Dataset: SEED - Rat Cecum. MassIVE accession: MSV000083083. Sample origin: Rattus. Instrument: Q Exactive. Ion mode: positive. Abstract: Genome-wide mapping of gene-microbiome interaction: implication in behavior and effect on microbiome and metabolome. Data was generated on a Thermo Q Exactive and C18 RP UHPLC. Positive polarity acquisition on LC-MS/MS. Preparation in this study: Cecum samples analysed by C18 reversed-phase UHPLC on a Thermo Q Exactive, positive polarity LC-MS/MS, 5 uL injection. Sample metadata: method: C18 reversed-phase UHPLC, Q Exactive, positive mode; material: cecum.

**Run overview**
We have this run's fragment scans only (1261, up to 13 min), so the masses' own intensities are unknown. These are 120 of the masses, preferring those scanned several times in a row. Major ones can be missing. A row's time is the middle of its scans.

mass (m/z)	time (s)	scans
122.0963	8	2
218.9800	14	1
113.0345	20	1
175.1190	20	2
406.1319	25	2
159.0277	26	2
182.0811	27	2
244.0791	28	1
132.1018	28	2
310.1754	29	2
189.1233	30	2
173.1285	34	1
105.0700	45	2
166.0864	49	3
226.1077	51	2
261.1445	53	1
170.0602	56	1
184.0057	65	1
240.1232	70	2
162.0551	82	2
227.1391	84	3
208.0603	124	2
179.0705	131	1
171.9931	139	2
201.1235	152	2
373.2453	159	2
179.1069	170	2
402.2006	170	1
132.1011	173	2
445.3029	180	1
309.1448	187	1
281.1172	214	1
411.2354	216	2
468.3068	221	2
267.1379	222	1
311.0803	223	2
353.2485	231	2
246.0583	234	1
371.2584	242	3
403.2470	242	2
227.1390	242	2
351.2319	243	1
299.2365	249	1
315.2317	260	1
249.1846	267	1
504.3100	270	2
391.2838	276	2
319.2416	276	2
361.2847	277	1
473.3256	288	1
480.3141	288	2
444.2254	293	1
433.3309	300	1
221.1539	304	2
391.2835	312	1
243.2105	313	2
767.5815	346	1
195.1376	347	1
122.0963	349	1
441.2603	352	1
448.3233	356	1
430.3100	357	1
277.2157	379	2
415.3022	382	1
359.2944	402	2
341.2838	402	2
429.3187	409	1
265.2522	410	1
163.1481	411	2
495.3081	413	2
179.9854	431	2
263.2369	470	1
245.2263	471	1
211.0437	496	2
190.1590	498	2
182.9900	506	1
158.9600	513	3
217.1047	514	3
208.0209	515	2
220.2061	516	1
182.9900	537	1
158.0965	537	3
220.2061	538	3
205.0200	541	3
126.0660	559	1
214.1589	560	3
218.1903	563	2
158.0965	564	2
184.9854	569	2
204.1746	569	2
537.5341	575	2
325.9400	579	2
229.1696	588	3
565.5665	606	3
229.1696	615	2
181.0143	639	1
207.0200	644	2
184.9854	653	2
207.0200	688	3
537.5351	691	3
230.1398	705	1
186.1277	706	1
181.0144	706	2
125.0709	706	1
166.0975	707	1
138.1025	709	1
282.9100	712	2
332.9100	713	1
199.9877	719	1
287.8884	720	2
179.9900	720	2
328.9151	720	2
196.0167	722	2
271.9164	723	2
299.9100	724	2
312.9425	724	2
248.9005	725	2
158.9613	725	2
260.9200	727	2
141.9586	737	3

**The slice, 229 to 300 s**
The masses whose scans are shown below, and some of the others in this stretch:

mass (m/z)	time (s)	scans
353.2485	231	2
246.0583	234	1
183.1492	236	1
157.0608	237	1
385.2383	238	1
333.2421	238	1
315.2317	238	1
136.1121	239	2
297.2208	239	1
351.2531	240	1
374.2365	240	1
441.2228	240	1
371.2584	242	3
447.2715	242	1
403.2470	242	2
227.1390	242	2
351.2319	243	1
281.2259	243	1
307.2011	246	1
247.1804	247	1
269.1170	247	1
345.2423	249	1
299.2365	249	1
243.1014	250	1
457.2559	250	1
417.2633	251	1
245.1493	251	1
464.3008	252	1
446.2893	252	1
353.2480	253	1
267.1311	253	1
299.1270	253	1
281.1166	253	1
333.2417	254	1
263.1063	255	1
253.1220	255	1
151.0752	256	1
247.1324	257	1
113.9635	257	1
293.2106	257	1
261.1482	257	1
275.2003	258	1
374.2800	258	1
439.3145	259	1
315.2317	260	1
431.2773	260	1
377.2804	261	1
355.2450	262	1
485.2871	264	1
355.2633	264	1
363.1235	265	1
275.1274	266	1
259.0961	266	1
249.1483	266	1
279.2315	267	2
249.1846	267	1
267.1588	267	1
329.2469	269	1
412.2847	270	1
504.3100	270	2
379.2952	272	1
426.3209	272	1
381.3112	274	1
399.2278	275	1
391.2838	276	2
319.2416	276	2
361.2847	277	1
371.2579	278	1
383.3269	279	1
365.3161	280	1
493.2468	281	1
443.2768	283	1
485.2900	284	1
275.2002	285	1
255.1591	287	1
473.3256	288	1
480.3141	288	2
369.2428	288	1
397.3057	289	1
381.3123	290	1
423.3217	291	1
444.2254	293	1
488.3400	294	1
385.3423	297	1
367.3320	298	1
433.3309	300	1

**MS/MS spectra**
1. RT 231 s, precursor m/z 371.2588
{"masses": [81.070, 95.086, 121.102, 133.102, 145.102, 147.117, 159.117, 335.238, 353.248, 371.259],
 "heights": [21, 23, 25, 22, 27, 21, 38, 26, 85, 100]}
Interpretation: Composition C24H35O3+; not identified further. (p = 1.00).
Assigned peaks:
  81.070 C6H9+
  95.086 C7H11+
  121.102 C9H13+
  133.102 C10H13+
  145.102 C11H13+
  147.117 C11H15+
  159.117 C12H15+
  353.248 C24H33O2+ loss of H2O
  371.259 C24H35O3+ precursor

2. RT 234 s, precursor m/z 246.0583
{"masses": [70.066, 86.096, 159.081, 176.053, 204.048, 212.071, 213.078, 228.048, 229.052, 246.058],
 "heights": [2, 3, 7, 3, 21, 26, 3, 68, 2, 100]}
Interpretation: Likely formula C13H11NO2S ([M+H]+, ion C13H12NO2S+). (p = 0.94).
Assigned peaks:
  159.081 C11H11O+ loss of C2HNOS
  176.053 C10H10NS+ loss of C3H2O2
  204.048 C11H10NOS+ loss of C2H2O
  212.071 C13H10NO2+ loss of H2S
  228.048 C13H10NOS+ loss of H2O
  246.058 C13H12NO2S+ precursor

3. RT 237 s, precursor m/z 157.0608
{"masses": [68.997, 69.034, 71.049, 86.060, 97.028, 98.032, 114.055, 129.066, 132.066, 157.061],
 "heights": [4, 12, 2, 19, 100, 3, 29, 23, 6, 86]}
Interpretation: Composition C6H9N2O3+; not identified further. May be an in-source fragment. (p = 1.00).
Assigned peaks:
  69.034 C4H5O+ loss of C2H4N2O2
  86.060 C4H8NO+ loss of C2HNO2
  97.028 C5H5O2+ loss of CH4N2O
  114.055 C5H8NO2+ loss of HNCO
  129.066 C5H9N2O2+ loss of CO
  157.061 C6H9N2O3+ precursor

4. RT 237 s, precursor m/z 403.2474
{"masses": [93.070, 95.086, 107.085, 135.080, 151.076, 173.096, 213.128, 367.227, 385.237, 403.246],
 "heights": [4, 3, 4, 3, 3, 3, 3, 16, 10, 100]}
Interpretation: Composition C24H35O5+; not identified further. (p = 1.00).
Assigned peaks:
  93.070 C7H9+
  95.086 C7H11+
  107.085 C8H11+
  135.080 C9H11O+
  151.076 C9H11O2+
  173.096 C12H13O+
  213.128 C15H17O+
  367.227 C24H31O3+ loss of 2 H2O
  385.237 C24H33O4+ loss of H2O
  403.246 C24H35O5+ precursor

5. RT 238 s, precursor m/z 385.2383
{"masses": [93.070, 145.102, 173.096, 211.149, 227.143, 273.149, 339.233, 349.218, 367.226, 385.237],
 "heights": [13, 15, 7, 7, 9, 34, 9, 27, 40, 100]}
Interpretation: Composition C24H33O4+; not identified further. (p = 0.99).
Assigned peaks:
  93.070 C7H9+
  145.102 C11H13+
  173.096 C12H13O+
  211.149 C16H19+
  227.143 C16H19O+
  273.149 C17H21O3+
  339.233 C23H31O2+ loss of CH2O2
  367.226 C24H31O3+ loss of H2O
  385.237 C24H33O4+ precursor

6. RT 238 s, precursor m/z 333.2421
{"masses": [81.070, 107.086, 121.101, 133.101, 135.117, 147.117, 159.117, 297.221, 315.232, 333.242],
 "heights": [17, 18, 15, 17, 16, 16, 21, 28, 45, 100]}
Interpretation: Composition C21H33O3+; not identified further. (p = 1.00).
Assigned peaks:
  81.070 C6H9+
  107.086 C8H11+
  121.101 C9H13+
  133.101 C10H13+
  135.117 C10H15+
  147.117 C11H15+
  159.117 C12H15+
  297.221 C21H29O+ loss of 2 H2O
  315.232 C21H31O2+ loss of H2O
  333.242 C21H33O3+ precursor

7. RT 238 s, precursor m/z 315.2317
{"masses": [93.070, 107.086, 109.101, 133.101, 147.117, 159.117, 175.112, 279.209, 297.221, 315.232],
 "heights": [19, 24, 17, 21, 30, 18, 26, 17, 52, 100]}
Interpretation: Level 3: related to the [M+H-H2O]+ ion of 9-acetyl-17-hydroxy-10,14-dimethyl-20-oxahexacyclo[11.9.0.0<2,10>.0<4,9>.0<14, 19>.0<19,21>]docosane, CC(=O)C12CCCCC1CC1C3CC4OC45CC(O)CCC5(C)C3CCC12C, with -C4H6 (-54.0470 Da). (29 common, 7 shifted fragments) That gives C21H31O2+. The formula is firmer than the structure.
Assigned peaks:
  93.070 C7H9+
  107.086 C8H11+
  109.101 C8H13+
  133.101 C10H13+
  147.117 C11H15+
  159.117 C12H15+
  297.221 C21H29O+ loss of H2O
  315.232 C21H31O2+ precursor

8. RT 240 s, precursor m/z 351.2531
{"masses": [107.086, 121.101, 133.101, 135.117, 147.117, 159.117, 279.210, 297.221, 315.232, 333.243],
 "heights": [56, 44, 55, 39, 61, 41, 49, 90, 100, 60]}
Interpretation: Likely formula C21H34O4 ([M+H]+, ion C21H35O4+). (p = 0.95).
Possible structures for C21H34O4 [M+H]+ (probability):
  0.30 3alpha,20alpha,21-Trihydroxy-5beta-pregnane-11-one, CC12CC(=O)C3C(CCC4CC(O)CCC43C)C1CCC2C(O)CO
  0.07 Pregnanetriolone, CC(O)C1(O)CCC2C3CCC4CC(O)CCC4(C)C3C(=O)CC21C
  0.63 something else
Assigned peaks:
  107.086 C8H11+
  121.101 C9H13+
  133.101 C10H13+
  135.117 C10H15+
  147.117 C11H15+
  159.117 C12H15+
  279.210 C21H27+
  297.221 C21H29O+ loss of 3 H2O
  315.232 C21H31O2+ loss of 2 H2O
  333.243 C21H33O3+ loss of H2O

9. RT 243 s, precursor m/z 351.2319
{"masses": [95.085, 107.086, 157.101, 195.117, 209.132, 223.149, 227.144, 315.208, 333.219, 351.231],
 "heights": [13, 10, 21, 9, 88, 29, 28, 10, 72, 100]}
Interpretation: Composition C24H31O2+; not identified further. (p = 0.99).
Assigned peaks:
  95.085 C7H11+
  107.086 C8H11+
  157.101 C12H13+
  195.117 C15H15+
  209.132 C16H17+
  223.149 C17H19+
  227.144 C16H19O+
  351.231 C24H31O2+ precursor

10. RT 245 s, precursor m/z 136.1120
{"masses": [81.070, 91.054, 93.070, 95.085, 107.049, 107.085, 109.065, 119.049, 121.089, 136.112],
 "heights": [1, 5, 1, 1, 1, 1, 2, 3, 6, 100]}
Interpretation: Composition C9H14N+; not identified further. (p = 1.00).
Assigned peaks:
  81.070 C6H9+ loss of C3H5N
  91.054 C7H7+ loss of C2H7N
  93.070 C7H9+ loss of C2H5N
  95.085 C7H11+ loss of C2H3N
  107.085 C8H11+ loss of CH3N
  121.089 C8H11N+•
  136.112 C9H14N+ precursor

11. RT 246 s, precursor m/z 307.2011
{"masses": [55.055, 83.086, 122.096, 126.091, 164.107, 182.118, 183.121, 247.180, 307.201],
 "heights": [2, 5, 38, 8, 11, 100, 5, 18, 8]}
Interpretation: Best ion formula, uncertain: C17H27N2O3+. (p = 0.51).
Assigned peaks:
  83.086 C6H11+
  122.096 C8H12N+
  126.091 C7H12NO+
  164.107 C10H14NO+
  182.118 C10H16NO2+
  247.180 C15H23N2O+ loss of C2H4O2
  307.201 C17H27N2O3+ precursor

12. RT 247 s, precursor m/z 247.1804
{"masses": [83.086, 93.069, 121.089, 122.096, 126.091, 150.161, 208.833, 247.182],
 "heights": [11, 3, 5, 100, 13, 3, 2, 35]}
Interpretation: Composition C15H23N2O+; not identified further. (p = 0.98).
Assigned peaks:
  83.086 C6H11+
  122.096 C8H12N+
  126.091 C7H12NO+
  247.182 C15H23N2O+ precursor

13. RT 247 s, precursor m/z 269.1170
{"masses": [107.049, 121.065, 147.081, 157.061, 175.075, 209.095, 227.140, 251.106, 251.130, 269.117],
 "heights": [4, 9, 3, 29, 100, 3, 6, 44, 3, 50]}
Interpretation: Composition C17H17O3+; not identified further. (p = 1.00).
Assigned peaks:
  107.049 C7H7O+
  121.065 C8H9O+
  175.075 C11H11O2+ loss of C6H6O
  251.106 C17H15O2+ loss of H2O
  269.117 C17H17O3+ precursor

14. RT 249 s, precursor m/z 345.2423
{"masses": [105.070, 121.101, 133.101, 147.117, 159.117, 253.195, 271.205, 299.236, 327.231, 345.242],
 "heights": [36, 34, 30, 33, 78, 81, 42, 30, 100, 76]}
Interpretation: Level 3: related to the [M+H-H2O]+ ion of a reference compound, CC1(C(=O)O)CCCC2(C)C1CCC13CC(CCC21)C1(CO)OC31, with +C2H4 (+28.0313 Da). 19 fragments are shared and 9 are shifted. That gives C22H33O3+. The link is tentative.
Assigned peaks:
  105.070 C8H9+
  121.101 C9H13+
  133.101 C10H13+
  147.117 C11H15+
  159.117 C12H15+
  253.195 C19H25+ loss of C3H8O3
  271.205 C19H27O+ loss of C3H6O2
  299.236 C21H31O+ loss of CH2O2
  327.231 C22H31O2+ loss of H2O
  345.242 C22H33O3+ precursor

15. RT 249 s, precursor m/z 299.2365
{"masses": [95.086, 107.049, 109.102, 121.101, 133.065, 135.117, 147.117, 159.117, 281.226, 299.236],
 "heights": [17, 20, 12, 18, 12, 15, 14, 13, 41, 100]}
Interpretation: Composition C21H31O+; not identified further. (p = 1.00).
Assigned peaks:
  95.086 C7H11+
  107.049 C7H7O+
  109.102 C8H13+
  121.101 C9H13+
  133.065 C9H9O+
  135.117 C10H15+
  147.117 C11H15+
  159.117 C12H15+
  281.226 C21H29+ loss of H2O
  299.236 C21H31O+ precursor

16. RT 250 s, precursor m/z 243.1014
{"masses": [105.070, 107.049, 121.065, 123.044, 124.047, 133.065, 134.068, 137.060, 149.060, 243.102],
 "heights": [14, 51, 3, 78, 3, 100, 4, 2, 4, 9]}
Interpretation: C15H14O3, seen as [M+H]+. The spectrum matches Equol, Oc1ccc(C2COc3cc(O)ccc3C2)cc1 (MSI level 2).
Assigned peaks:
  105.070 C8H9+
  107.049 C7H7O+ hydroxybenzyl
  121.065 C8H9O+
  123.044 C7H7O2+
  133.065 C9H9O+
  137.060 C8H9O2+
  149.060 C9H9O2+ (piece *C1COc2cc(O)ccc2C1)
  243.102 C15H15O3+ precursor

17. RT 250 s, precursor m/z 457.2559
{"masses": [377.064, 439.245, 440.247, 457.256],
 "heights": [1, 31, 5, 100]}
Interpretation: Composition C25H38NaO6+; not identified further. (p = 0.93).
Assigned peaks:
  439.245 C25H36NaO5+ loss of H2O
  457.256 C25H38NaO6+ precursor

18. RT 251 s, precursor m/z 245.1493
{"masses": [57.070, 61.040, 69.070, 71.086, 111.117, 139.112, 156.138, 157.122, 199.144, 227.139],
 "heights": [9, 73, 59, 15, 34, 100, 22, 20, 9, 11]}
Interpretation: Composition C11H21N2O4+; not identified further. (p = 1.00).
Assigned peaks:
  57.070 C4H9+
  69.070 C5H9+
  71.086 C5H11+
  111.117 C8H15+
  139.112 C9H15O+
  156.138 C9H18NO+ loss of C2H3NO3
  157.122 C9H17O2+ loss of C2H4N2O2
  199.144 C10H19N2O2+ loss of CH2O2
  227.139 C11H19N2O3+ loss of H2O

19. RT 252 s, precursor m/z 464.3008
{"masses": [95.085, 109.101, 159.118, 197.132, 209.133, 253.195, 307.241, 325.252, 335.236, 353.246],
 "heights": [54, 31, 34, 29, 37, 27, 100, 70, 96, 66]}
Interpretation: Likely formula C26H41NO6 ([M+H]+, ion C26H42NO6+). (p = 0.97).
Possible structures for C26H41NO6 [M+H]+ (probability):
  0.11 CC(=CCC(=O)NCC(=O)O)C1CCC2C3C(O)C(O)C4CC(O)CCC4(C)C3CCC12C (in silico)
  0.89 something else
Assigned peaks:
  95.085 C7H11+
  109.101 C8H13+
  159.118 C12H15+
  197.132 C15H17+
  209.133 C16H17+
  253.195 C19H25+
  307.241 C23H31+
  325.252 C23H33O+
  335.236 C24H31O+

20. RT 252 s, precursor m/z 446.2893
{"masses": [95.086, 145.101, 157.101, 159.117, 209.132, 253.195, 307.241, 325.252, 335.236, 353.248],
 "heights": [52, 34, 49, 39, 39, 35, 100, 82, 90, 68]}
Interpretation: Appears at about the same time as scan 19, and the two masses fit one molecule, C26H41NO6, as [M+H]+ there and [M+H-H2O]+ here. The ion is then C26H40NO5+.
Assigned peaks:
  95.086 C7H11+
  145.101 C11H13+
  157.101 C12H13+
  159.117 C12H15+
  209.132 C16H17+
  253.195 C19H25+
  307.241 C23H31+
  325.252 C23H33O+
  335.236 C24H31O+
  353.248 C24H33O2+ loss of C2H7NO3

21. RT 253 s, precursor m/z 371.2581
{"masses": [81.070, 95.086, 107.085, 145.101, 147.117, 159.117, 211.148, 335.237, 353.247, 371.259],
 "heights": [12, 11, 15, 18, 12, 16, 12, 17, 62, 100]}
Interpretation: Composition C24H35O3+; not identified further. (p = 1.00). Class: Steroids and steroid derivatives.
Assigned peaks:
  81.070 C6H9+
  95.086 C7H11+
  107.085 C8H11+
  145.101 C11H13+
  147.117 C11H15+
  159.117 C12H15+
  211.148 C16H19+
  335.237 C24H31O+ loss of 2 H2O
  353.247 C24H33O2+ loss of H2O
  371.259 C24H35O3+ precursor

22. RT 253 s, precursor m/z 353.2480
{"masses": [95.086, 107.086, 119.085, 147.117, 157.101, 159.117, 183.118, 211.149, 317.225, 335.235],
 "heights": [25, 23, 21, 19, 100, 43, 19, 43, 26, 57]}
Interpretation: Composition C24H33O2+; not identified further. (p = 0.99).
Assigned peaks:
  95.086 C7H11+
  107.086 C8H11+
  119.085 C9H11+
  147.117 C11H15+
  157.101 C12H13+
  159.117 C12H15+
  183.118 C14H15+
  211.149 C16H19+

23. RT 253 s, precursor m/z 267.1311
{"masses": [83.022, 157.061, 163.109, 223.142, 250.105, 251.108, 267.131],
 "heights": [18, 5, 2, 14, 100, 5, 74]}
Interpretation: Likely formula C11H20N2O4 ([M+Na]+, ion C11H20N2NaO4+). (p = 0.98).
Possible structures for C11H20N2O4 [M+Na]+ (probability):
  0.25 2-(carbamoylcarbamoyl)-2-ethyl-3-methylhexanoic acid, CCCC(C)C(CC)(C(=O)O)C(=O)NC(N)=O
  0.75 something else
Assigned peaks:
  157.061 C6H9N2O3+
  223.142 C10H20N2NaO2+ loss of CO2
  250.105 C11H17NNaO4+ loss of NH3
  267.131 C11H20N2NaO4+ precursor

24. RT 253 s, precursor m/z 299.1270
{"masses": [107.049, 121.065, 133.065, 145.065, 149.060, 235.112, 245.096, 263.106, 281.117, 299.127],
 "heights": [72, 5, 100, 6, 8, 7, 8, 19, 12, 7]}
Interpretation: Putatively Enterolactone (C18H18O4, [M+H]+): O=C1OCC(Cc2cccc(O)c2)C1Cc1cccc(O)c1.
Assigned peaks:
  107.049 C7H7O+ (piece *Cc1cccc(O)c1)
  121.065 C8H9O+
  133.065 C9H9O+
  145.065 C10H9O+
  149.060 C9H9O2+
  235.112 C17H15O+ loss of CH2O2 + H2O
  245.096 C18H13O+ loss of 3 H2O
  263.106 C18H15O2+ loss of 2 H2O
  281.117 C18H17O3+ loss of H2O
  299.127 C18H19O4+ precursor

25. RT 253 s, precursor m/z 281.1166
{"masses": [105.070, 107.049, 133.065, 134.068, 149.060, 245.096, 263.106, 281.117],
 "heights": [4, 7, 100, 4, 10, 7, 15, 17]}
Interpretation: Elutes with scan 24, and together they fit one molecule, C18H18O4, as [M+H]+ there and [M+H-H2O]+ here. So this ion is probably C18H17O3+.
Assigned peaks:
  107.049 C7H7O+
  133.065 C9H9O+
  149.060 C9H9O2+
  245.096 C18H13O+ loss of 2 H2O
  263.106 C18H15O2+ loss of H2O
  281.117 C18H17O3+ precursor

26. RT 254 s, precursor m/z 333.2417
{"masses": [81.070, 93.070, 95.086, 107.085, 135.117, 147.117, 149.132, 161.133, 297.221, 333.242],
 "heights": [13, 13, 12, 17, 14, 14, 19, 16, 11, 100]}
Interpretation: Likely formula C21H32O3 ([M+H]+, ion C21H33O3+). (p = 0.93).
Possible structures for C21H32O3 [M+H]+ (probability):
  0.10 CC12CCC3C(CCC4CC(O)CCC43C)C1CC=C2C(=O)CO (in silico)
  0.07 Alfaxalone, CC(=O)C1CCC2C3CCC4CC(O)CCC4(C)C3C(=O)CC12C
  0.06 CC(=O)C1=CC(O)C2C3CCC4CC(O)CCC4(C)C3CCC12C
  0.04 CC(=O)C1CC2C3CCC4CC(O)CCC4(C)C3CCC2(C)C1=O
  0.03 CC(=O)C12OC1CC1C3CCC4CC(O)CCC4(C)C3CCC12C
  0.70 something else
Assigned peaks:
  81.070 C6H9+
  93.070 C7H9+
  95.086 C7H11+
  107.085 C8H11+
  135.117 C10H15+
  147.117 C11H15+
  149.132 C11H17+
  161.133 C12H17+
  297.221 C21H29O+ loss of 2 H2O
  333.242 C21H33O3+ precursor

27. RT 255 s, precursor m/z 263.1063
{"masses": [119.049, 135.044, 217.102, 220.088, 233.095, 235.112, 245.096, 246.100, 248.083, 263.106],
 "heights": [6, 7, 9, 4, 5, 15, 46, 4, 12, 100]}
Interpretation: Comes out with scan 24, and together they fit one molecule, C18H18O4, as [M+H]+ there and [M+H-2H2O]+ here. That would make the ion C18H15O2+.
Assigned peaks:
  119.049 C8H7O+
  135.044 C8H7O2+
  217.102 C17H13+ loss of CH2O2
  233.095 C17H13O+ loss of CH2O
  235.112 C17H15O+ loss of CO
  245.096 C18H13O+ loss of H2O
  248.083 C17H12O2+•
  263.106 C18H15O2+ precursor

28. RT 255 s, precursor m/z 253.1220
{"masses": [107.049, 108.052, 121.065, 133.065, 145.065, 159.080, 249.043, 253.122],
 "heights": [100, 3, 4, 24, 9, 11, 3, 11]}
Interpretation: Composition C17H17O2+; not identified further. (p = 1.00).
Possible structures for C17H16O2 [M+H]+ (probability):
  0.05 2,2'-spirobi[1,3-dihydroindene]-5,5'-diol, Oc1ccc2c(c1)CC1(C2)Cc2ccc(O)cc2C1
  0.04 1,5-bis(4-hydroxyphenyl)-1,4-pentadiene, Oc1ccc(C=CCC=Cc2ccc(O)cc2)cc1
  0.03 Oc1ccc(CC2CC=Cc3cc(O)ccc32)cc1
  0.88 something else
Assigned peaks:
  107.049 C7H7O+
  133.065 C9H9O+
  145.065 C10H9O+
  159.080 C11H11O+ loss of C6H6O
  253.122 C17H17O2+ precursor

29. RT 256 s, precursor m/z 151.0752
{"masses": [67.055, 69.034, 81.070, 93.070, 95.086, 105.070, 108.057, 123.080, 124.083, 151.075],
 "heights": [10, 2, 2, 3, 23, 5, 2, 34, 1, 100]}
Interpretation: Composition C9H11O2+; not identified further. (p = 1.00).
Assigned peaks:
  67.055 C5H7+ loss of C4H4O2
  69.034 C4H5O+ loss of C5H6O
  81.070 C6H9+ loss of C3H2O2
  93.070 C7H9+ loss of C2H2O2
  95.086 C7H11+ loss of C2O2
  105.070 C8H9+ loss of CH2O2
  123.080 C8H11O+ loss of CO
  151.075 C9H11O2+ precursor

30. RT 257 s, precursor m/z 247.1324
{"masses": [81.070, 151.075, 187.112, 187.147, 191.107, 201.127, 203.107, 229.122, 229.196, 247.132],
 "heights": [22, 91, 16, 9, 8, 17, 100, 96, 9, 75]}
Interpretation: Composition C15H19O3+; not identified further. (p = 1.00). Class: Benzopyrans.
Assigned peaks:
  81.070 C6H9+
  151.075 C9H11O2+ loss of C6H8O
  187.112 C13H15O+ loss of C2H4O2
  191.107 C12H15O2+ loss of C3H4O
  201.127 C14H17O+ loss of CH2O2
  203.107 C13H15O2+ loss of C2H4O
  229.122 C15H17O2+ loss of H2O
  247.132 C15H19O3+ precursor

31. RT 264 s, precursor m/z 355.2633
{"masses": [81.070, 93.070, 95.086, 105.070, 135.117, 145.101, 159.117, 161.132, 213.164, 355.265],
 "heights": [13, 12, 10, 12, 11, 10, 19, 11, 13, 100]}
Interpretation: Composition C24H35O2+; not identified further. (p = 1.00).
Assigned peaks:
  81.070 C6H9+
  93.070 C7H9+
  95.086 C7H11+
  105.070 C8H9+
  135.117 C10H15+
  145.101 C11H13+
  159.117 C12H15+
  161.132 C12H17+
  213.164 C16H21+
  355.265 C24H35O2+ precursor

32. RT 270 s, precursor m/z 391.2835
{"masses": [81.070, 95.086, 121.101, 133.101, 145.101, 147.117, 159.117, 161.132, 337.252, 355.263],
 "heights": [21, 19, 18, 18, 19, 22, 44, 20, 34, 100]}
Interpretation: Likely formula C24H38O4 ([M+H]+, ion C24H39O4+). (p = 0.80). Class: Steroids and steroid derivatives.
Possible structures (probability):
  0.16 CC(CCC(=O)O)C1CCC2C3CC(=O)C4CC(O)CCC4(C)C3CCC12C as [M+H]+
  0.06 3beta,7beta-Dihydroxychol-5-en-24-oic Acid, CC(CCC(=O)O)C1CCC2C3C(O)C=C4CC(O)CCC4(C)C3CCC12C as [M+H]+
  0.04 Muricholic acid, CC(CCC(=O)O)C1CCC2C3C(O)C(O)C4CC(O)CCC4(C)C3CCC12C as [M+H-H2O]+
  0.04 12alpha-hydroxy-3-oxo-5beta-cholan-24-oate, CC(CCC(=O)O)C1CCC2C3CCC4CC(=O)CCC4(C)C3CC(O)C12C as [M+H]+
  0.70 something else
Assigned peaks:
  81.070 C6H9+
  95.086 C7H11+
  121.101 C9H13+
  133.101 C10H13+
  145.101 C11H13+
  147.117 C11H15+
  159.117 C12H15+
  161.132 C12H17+
  337.252 C24H33O+ loss of 3 H2O
  355.263 C24H35O2+ loss of 2 H2O

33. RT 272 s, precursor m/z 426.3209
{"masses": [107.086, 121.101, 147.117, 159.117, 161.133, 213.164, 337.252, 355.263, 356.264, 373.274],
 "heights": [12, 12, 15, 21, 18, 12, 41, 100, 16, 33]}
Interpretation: [M+NH4]+ of C24H40O5, probably Muricholic acid, CC(CCC(=O)O)C1CCC2C3C(O)C(O)C4CC(O)CCC4(C)C3CCC12C. (p = 0.73).
Possible structures for C24H40O5 [M+NH4]+ (probability):
  0.73 Muricholic acid, CC(CCC(=O)O)C1CCC2C3C(O)C(O)C4CC(O)CCC4(C)C3CCC12C
  0.05 CC(CCC(=O)O)C1CCC2C3C(O)CC4CC(O)CCC4(C)C3C(O)CC12C
  0.22 something else
Assigned peaks:
  107.086 C8H11+
  121.101 C9H13+
  147.117 C11H15+
  159.117 C12H15+
  161.133 C12H17+
  213.164 C16H21+
  337.252 C24H33O+
  355.263 C24H35O2+
  373.274 C24H37O3+ loss of 2 H2O + NH3

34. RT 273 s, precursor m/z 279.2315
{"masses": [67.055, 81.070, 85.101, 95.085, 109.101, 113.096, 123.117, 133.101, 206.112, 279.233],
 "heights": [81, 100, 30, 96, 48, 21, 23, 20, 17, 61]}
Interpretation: Composition C18H31O2+; not identified further. (p = 1.00).
Assigned peaks:
  67.055 C5H7+
  81.070 C6H9+
  85.101 C6H13+
  95.085 C7H11+
  109.101 C8H13+
  113.096 C7H13O+
  123.117 C9H15+
  133.101 C10H13+
  279.233 C18H31O2+ precursor

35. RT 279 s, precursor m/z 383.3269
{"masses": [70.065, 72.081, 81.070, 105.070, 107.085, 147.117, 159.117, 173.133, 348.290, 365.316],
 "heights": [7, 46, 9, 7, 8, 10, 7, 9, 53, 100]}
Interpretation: Likely formula C22H42N2O3 ([M+H]+, ion C22H43N2O3+). (p = 0.95).
Assigned peaks:
  70.065 C4H8N+
  72.081 C4H10N+
  81.070 C6H9+
  105.070 C8H9+
  107.085 C8H11+
  147.117 C11H15+
  159.117 C12H15+
  173.133 C13H17+
  348.290 C22H38NO2+ loss of H2O + NH3
  365.316 C22H41N2O2+ loss of H2O

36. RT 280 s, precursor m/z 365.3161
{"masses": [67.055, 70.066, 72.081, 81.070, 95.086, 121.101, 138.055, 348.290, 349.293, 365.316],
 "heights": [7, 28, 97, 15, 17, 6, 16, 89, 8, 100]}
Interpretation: Appears at about the same time as scan 35, and the two masses fit one molecule, C22H42N2O3, as [M+H]+ there and [M+H-H2O]+ here. That would make the ion C22H41N2O2+.
Assigned peaks:
  67.055 C5H7+
  70.066 C4H8N+
  72.081 C4H10N+
  81.070 C6H9+
  95.086 C7H11+
  121.101 C9H13+
  138.055 C7H8NO2+
  348.290 C22H38NO2+ loss of NH3
  365.316 C22H41N2O2+ precursor

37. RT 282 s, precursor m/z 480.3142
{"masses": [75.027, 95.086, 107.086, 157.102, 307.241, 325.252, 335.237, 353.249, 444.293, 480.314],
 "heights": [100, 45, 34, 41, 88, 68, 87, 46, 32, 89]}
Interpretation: Likely formula C27H45NO4S ([M+H]+, ion C27H46NO4S+). (p = 0.96). Class: Steroids and steroid derivatives.
Possible structures for C27H45NO4S [M+H]+ (probability):
  0.11 CSCCNC(=O)C=CC(C)C1CCC2C3C(O)C(O)C4CC(O)CCC4(C)C3CCC12C (in silico)
  0.04 CSCCNC(=O)CC=C(C)C1CCC2C3C(O)CC4CC(O)CCC4(C)C3CC(O)C12C (in silico)
  0.85 something else
Assigned peaks:
  75.027 C3H7S+
  95.086 C7H11+
  107.086 C8H11+
  157.102 C12H13+
  325.252 C23H33O+
  335.237 C24H31O+
  353.249 C24H33O2+
  444.293 C27H42NO2S+ loss of 2 H2O
  480.314 C27H46NO4S+ precursor

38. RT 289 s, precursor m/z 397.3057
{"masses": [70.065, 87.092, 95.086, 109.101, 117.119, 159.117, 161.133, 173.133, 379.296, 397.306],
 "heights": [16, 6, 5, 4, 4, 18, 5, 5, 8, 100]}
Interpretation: Best ion formula, uncertain: C22H41N2O4+. (p = 0.84).
Assigned peaks:
  70.065 C4H8N+
  87.092 C4H11N2+
  95.086 C7H11+
  109.101 C8H13+
  159.117 C12H15+
  161.133 C12H17+
  173.133 C13H17+
  379.296 C22H39N2O3+ loss of H2O
  397.306 C22H41N2O4+ precursor

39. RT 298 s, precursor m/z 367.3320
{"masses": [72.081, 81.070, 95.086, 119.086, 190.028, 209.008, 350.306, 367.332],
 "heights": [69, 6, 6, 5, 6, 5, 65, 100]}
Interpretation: Composition C22H43N2O2+; not identified further. (p = 0.99).
Assigned peaks:
  72.081 C4H10N+
  81.070 C6H9+
  95.086 C7H11+
  119.086 C9H11+
  350.306 C22H40NO2+ loss of NH3
  367.332 C22H43N2O2+ precursor

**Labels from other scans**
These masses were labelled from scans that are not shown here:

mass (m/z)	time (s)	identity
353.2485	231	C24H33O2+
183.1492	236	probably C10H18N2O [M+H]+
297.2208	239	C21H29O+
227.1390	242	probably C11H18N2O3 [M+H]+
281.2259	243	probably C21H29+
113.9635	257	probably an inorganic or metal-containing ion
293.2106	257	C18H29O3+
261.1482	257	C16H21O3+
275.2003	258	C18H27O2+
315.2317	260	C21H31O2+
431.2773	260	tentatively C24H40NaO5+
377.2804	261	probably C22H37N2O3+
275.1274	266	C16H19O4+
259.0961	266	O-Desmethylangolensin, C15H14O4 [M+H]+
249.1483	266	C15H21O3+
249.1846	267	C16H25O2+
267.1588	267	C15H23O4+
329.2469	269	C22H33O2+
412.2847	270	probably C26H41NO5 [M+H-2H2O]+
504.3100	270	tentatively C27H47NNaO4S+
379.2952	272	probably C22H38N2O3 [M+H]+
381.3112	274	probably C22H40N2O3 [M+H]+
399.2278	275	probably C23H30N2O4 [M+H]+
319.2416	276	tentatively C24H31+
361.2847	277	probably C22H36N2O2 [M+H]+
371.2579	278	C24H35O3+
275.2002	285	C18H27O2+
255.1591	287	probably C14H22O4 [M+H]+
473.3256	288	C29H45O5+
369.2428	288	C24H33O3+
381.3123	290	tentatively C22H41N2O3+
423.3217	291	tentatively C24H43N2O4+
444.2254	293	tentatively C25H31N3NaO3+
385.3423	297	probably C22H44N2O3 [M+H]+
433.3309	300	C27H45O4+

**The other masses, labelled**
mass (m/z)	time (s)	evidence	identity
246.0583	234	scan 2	probably C13H11NO2S [M+H]+
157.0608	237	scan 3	C6H9N2O3+
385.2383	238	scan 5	C24H33O4+
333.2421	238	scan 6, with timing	probably [M+H-H2O]+ of the molecule that gives 351.2531 (C21H34O4)
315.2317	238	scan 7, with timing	probably [M+H-2H2O]+ of the molecule that gives 351.2531 (C21H34O4)
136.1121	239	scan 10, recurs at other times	C9H14N+ (perhaps background, or a peak's tail)
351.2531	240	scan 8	probably C21H34O4 [M+H]+
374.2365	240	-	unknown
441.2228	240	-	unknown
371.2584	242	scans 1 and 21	C24H35O3+
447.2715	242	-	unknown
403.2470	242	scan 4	C24H35O5+
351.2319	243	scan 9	C24H31O2+
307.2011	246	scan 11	tentatively C17H27N2O3+
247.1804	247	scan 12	C15H23N2O+
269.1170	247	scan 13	C17H17O3+
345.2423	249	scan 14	C22H33O3+
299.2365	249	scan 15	C21H31O+
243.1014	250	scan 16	putatively Equol, C15H14O3 [M+H]+
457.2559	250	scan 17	C25H38NaO6+
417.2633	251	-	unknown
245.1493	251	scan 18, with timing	probably [M+H]+ of the molecule that gives 267.1311 (C11H20N2O4)
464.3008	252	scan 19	probably C26H41NO6 [M+H]+
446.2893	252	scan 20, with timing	probably [M+H-H2O]+ of the molecule that gives 464.3008 (C26H41NO6)
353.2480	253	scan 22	C24H33O2+
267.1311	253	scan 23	probably C11H20N2O4 [M+Na]+
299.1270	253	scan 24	putatively Enterolactone, C18H18O4 [M+H]+
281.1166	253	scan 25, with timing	probably [M+H-H2O]+ of the molecule that gives 299.1270 (putatively Enterolactone)
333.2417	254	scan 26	probably C21H32O3 [M+H]+
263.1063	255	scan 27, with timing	probably [M+H-2H2O]+ of the molecule that gives 299.1270 (putatively Enterolactone)
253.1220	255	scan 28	C17H17O2+
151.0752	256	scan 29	C9H11O2+
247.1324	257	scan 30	C15H19O3+
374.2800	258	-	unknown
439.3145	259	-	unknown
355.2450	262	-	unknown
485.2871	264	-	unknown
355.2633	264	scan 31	C24H35O2+
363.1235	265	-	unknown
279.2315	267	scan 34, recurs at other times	C18H31O2+ (perhaps background, or a peak's tail)
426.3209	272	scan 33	likely Muricholic acid, C24H40O5 [M+NH4]+
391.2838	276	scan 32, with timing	probably [M+H-H2O]+ of the molecule that gives 426.3209 (likely Muricholic acid)
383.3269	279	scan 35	probably C22H42N2O3 [M+H]+
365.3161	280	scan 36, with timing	probably [M+H-H2O]+ of the molecule that gives 383.3269 (C22H42N2O3)
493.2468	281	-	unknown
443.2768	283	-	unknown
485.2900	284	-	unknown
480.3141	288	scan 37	probably C27H45NO4S [M+H]+
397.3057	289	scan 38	tentatively C22H41N2O4+
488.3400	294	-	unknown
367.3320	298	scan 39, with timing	probably [M+H-H2O]+ of the molecule that gives 385.3423 (C22H44N2O3)

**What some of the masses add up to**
- At 240 s, 3 masses probably come from one molecule, C21H34O4: 351.2531 [M+H]+, 333.2421 [M+H-H2O]+ and 315.2317 [M+H-2H2O]+.
- At 252 s, 2 masses probably come from one molecule, C26H41NO6: 464.3008 [M+H]+ and 446.2893 [M+H-H2O]+.
- At 253 s, 2 masses probably come from one molecule, C11H20N2O4: 267.1311 [M+Na]+ and 245.1493 [M+H]+.
- At 253 s, 3 masses probably come from one molecule, putatively Enterolactone (C18H18O4): 299.1270 [M+H]+, 281.1166 [M+H-H2O]+ and 263.1063 [M+H-2H2O]+.
- At 272 s, 2 masses probably come from one molecule, likely Muricholic acid (C24H40O5): 426.3209 [M+NH4]+ and 391.2838 [M+H-H2O]+.
- At 279 s, 2 masses probably come from one molecule, C22H42N2O3: 383.3269 [M+H]+ and 365.3161 [M+H-H2O]+.
- At 297 s, 2 masses probably come from one molecule, C22H44N2O3: 385.3423 [M+H]+ and 367.3320 [M+H-H2O]+.